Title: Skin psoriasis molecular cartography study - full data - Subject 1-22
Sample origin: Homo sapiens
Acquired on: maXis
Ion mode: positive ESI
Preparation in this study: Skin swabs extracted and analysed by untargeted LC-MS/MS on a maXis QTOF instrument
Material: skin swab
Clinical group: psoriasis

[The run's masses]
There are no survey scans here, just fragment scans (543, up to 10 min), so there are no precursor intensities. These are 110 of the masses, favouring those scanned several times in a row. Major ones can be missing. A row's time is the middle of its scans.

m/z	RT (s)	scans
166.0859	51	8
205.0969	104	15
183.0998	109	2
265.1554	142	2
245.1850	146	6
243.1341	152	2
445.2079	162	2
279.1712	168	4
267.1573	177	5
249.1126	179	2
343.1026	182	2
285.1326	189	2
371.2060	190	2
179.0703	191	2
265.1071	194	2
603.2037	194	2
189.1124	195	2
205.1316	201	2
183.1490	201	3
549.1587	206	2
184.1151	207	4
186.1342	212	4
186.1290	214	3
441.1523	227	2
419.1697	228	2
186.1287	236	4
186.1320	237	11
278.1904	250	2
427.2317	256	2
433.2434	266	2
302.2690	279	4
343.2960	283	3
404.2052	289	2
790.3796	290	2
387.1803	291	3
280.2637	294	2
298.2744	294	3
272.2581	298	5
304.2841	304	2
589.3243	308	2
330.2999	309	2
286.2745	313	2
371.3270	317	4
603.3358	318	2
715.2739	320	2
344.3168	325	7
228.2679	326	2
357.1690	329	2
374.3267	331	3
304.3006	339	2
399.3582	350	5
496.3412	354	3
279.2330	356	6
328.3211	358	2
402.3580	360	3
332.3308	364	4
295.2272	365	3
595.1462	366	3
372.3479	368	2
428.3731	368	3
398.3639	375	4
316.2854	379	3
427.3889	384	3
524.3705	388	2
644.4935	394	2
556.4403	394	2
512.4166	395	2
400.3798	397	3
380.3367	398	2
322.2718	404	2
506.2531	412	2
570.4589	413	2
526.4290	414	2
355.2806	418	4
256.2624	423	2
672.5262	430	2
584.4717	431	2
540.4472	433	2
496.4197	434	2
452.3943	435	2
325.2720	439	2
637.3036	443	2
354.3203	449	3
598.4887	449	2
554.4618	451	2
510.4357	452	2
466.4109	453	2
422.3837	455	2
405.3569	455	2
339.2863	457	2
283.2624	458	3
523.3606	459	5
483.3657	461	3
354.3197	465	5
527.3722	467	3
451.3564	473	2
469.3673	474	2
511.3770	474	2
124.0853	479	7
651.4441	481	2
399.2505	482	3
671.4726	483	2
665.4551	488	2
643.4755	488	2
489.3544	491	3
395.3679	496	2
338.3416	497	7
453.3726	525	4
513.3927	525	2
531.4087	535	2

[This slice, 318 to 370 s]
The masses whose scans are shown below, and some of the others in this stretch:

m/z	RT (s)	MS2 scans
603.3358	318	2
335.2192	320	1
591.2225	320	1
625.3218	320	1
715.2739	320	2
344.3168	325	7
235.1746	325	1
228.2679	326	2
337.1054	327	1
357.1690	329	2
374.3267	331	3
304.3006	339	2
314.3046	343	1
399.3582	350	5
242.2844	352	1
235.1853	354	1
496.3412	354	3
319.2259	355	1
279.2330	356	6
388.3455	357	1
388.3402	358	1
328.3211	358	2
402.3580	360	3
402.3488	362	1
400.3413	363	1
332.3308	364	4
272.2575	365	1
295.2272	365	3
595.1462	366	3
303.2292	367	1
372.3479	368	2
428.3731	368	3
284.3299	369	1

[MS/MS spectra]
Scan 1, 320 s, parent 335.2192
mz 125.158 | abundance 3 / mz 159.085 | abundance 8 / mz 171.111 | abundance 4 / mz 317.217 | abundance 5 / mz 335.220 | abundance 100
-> Tentative composition C20H31O4+. A better scan would help confirm this.

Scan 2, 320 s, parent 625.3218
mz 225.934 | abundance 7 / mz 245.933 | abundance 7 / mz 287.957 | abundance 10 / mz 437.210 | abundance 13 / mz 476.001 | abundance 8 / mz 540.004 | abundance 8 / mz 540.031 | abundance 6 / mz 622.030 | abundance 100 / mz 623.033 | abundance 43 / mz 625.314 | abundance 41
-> Tentative composition C30H50NaO12+. A better scan would help confirm this. Much of the strong signal is not assigned to this ion.

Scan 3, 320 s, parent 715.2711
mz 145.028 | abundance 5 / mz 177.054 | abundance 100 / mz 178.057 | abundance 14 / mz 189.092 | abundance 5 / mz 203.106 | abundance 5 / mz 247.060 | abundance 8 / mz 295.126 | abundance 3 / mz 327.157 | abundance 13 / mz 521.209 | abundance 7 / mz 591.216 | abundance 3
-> [M+H]+ of C40H42O12, probably COc1cc(C=CC(=O)OCC(Cc2ccc(O)c(OC)c2)C(COC(=O)C=Cc2ccc(O)c(OC)c2)Cc2ccc(O)c(OC)c2)ccc1O. Class: Dibenzylbutane lignans.
Ranked candidates for C40H42O12 [M+H]+:
  COc1cc(C=CC(=O)OCC(Cc2ccc(O)c(OC)c2)C(COC(=O)C=Cc2ccc(O)c(OC)c2)Cc2ccc(O)c(OC)c2)ccc1O, p=0.71
  COc1ccc(C=CC(=O)OCC(Cc2ccc(O)c(OC)c2)C(COC(=O)C=Cc2ccc(O)c(OC)c2)Cc2ccc(O)c(OC)c2)cc1O, p=0.04
  something else, p=0.25
Peaks:
  145.028 C9H5O2+
  177.054 C10H9O3+ feruloyl acylium
  189.092 C12H13O2+
  203.106 C13H15O2+
  247.060 C13H11O5+
  327.157 C20H23O4+
  521.209 C37H29O3+

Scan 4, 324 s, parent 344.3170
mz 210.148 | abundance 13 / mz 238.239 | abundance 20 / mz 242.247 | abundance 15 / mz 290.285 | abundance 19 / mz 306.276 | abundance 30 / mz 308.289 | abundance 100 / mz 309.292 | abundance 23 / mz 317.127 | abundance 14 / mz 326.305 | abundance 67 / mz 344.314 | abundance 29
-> C20H42NO3+; most likely C20H41NO3 as [M+H]+. No structure assigned.

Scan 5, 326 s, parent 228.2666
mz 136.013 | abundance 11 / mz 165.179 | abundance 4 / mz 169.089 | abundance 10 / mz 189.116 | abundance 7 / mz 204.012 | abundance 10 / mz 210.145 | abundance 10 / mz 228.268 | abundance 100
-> Tentative composition C15H34N+. A better scan would help confirm this.

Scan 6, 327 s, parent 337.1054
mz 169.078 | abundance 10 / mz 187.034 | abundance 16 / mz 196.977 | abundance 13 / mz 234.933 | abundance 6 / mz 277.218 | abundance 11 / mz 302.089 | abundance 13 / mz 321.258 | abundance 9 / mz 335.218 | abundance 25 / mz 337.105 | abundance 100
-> Tentative composition C18H18NaO5+. This ion alone may not settle the call.

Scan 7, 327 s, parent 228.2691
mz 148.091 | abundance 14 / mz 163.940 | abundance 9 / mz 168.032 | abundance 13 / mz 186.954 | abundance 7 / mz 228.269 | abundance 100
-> Tentative composition C15H34N+.

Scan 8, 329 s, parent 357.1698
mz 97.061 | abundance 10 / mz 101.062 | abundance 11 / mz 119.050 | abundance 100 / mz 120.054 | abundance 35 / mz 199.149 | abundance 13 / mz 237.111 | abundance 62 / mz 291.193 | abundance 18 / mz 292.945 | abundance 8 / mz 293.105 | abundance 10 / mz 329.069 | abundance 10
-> Tentative composition C21H25O5+. A better scan would help confirm this.
Peaks:
  119.050 C8H7O+
  199.149 C15H19+
  237.111 C13H17O4+

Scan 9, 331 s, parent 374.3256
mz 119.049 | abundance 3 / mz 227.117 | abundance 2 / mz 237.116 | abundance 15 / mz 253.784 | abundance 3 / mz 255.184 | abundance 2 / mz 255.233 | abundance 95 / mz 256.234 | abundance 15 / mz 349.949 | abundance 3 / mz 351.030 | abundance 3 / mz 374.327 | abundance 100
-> [M]+ of C21H44NO4; a weak lead is bis(2-hydroxyethyl)-methyl-(2-tetradecanoyloxyethyl)azanium, CCCCCCCCCCCCCC(=O)OCC[N+](C)(CCO)CCO or something close to it.
Peaks:
  255.233 C16H31O2+
  374.327 precursor

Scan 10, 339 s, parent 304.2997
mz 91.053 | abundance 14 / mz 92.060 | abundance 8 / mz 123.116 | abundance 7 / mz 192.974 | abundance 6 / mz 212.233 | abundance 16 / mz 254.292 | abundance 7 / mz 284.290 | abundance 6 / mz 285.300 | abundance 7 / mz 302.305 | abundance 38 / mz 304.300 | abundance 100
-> Ion formula C21H38N+; adduct and structure open. A better scan would help confirm this.

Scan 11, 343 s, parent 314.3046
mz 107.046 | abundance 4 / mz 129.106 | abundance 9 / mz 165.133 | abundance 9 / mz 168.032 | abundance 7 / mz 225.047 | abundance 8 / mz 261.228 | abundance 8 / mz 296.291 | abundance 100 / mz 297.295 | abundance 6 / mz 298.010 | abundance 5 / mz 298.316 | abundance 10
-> Ion formula C19H40NO2+; adduct and structure open. A better scan would help confirm this.

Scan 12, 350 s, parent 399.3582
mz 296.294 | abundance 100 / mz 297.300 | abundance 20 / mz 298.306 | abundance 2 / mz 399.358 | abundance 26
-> [M+H]+ of C23H46N2O3; probably pendecamaine, CCCCCCCCCCCCCCCC(=O)NCCC[N+](C)(C)CC(=O)[O-] or a near isomer. Class: Carboxylic acids and derivatives.
Peaks:
  296.294 C19H38NO+
  399.358 precursor

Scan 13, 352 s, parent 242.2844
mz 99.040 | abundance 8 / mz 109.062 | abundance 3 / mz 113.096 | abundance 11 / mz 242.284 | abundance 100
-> Ion formula C16H36N+; adduct and structure open.

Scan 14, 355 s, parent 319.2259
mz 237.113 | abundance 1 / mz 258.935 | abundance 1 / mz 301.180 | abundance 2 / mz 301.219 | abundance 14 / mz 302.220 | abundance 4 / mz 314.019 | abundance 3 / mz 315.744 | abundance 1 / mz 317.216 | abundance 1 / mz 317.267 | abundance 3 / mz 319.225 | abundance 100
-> Tentative composition C20H31O3+. A better scan would help confirm this.

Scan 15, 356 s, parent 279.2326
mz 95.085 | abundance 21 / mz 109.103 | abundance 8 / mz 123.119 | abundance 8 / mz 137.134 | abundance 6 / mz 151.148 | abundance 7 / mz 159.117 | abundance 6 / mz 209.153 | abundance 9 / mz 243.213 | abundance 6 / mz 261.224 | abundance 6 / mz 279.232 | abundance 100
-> Ion formula C18H31O2+; adduct and structure open. A better scan would help confirm this.

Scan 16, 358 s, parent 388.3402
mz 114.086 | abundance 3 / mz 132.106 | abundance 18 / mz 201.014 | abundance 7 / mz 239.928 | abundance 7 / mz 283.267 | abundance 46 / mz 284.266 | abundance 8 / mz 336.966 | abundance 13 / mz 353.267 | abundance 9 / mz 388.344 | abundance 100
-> Tentative composition C22H46NO4+. A better scan would help confirm this.

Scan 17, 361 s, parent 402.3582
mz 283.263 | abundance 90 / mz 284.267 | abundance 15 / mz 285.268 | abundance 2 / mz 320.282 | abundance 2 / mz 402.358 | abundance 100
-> [M]+ of C23H48NO4; probably 2-hexadecanoyloxyethyl-bis(2-hydroxyethyl)-methylazanium, CCCCCCCCCCCCCCCC(=O)OCC[N+](C)(CCO)CCO or a near isomer.
Peaks:
  283.263 C18H35O2+
  402.358 precursor

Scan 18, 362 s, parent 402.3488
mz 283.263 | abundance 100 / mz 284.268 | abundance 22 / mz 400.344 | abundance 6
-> Tentative composition C23H46NO4+. The selected precursor is its M+2 isotope peak.

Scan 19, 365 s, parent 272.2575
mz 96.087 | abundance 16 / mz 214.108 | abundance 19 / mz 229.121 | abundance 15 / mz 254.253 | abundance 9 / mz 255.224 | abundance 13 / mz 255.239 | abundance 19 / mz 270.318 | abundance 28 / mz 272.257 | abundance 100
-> Tentative composition C16H34NO2+.

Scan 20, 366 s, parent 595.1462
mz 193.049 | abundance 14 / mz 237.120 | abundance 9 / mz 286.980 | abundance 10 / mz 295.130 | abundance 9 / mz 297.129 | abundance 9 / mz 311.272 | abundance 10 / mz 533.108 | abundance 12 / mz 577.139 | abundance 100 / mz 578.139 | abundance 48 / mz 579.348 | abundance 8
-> Tentative composition C30H27O13+. A better scan would help confirm this.

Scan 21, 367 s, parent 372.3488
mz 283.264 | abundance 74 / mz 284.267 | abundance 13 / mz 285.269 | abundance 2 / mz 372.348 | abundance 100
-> Ion formula C22H46NO3+; adduct and structure open. A better scan would help confirm this.
Peaks:
  283.264 C18H35O2+
  372.348 precursor

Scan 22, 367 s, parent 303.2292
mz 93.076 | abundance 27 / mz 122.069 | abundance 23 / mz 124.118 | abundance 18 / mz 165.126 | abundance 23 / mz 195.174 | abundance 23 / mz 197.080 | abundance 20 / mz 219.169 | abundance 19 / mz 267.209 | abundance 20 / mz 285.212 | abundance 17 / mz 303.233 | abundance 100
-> Tentative composition C20H31O2+. A better scan would help confirm this. Much of the strong signal is not assigned to this ion.

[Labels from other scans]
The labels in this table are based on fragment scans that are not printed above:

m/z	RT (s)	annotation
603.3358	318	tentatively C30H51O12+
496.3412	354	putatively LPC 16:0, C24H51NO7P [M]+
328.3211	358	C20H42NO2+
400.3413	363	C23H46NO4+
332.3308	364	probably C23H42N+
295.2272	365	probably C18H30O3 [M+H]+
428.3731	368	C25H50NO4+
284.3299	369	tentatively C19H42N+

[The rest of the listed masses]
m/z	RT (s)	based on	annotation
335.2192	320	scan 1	tentatively C20H31O4+
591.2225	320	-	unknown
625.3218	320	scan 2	tentatively C30H50NaO12+ (the spectrum may be mixed)
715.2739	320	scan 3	likely COc1cc(C=CC(=O)OCC(Cc2ccc(O)c(OC)c2)C(COC(=O)C=Cc2ccc(O)c(OC)c2)Cc2ccc(O)c(OC)c2)ccc1O, C40H42O12 [M+H]+
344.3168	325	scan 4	probably C20H41NO3 [M+H]+
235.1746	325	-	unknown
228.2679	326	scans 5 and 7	tentatively C15H34N+
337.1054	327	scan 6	tentatively C18H18NaO5+
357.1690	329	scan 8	tentatively C21H25O5+
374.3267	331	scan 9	tentatively bis(2-hydroxyethyl)-methyl-(2-tetradecanoyloxyethyl)azanium or an isomer, C21H44NO4 [M]+, usually a lab contaminant
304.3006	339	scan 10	probably C21H38N+
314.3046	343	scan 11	probably C19H40NO2+
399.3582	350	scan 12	likely pendecamaine or an isomer, C23H46N2O3 [M+H]+, usually a lab contaminant
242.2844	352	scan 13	probably C16H36N+
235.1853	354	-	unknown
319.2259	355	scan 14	tentatively C20H31O3+
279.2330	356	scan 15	probably C18H31O2+
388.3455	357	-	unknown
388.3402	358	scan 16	tentatively C22H46NO4+
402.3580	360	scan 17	likely 2-hexadecanoyloxyethyl-bis(2-hydroxyethyl)-methylazanium or an isomer, C23H48NO4 [M]+, usually a lab contaminant
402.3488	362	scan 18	perhaps an isotope peak of C23H46NO4+
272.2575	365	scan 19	tentatively C16H34NO2+
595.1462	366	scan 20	tentatively C30H27O13+
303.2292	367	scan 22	tentatively C20H31O2+ (the spectrum may be mixed)
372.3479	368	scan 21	probably C22H46NO3+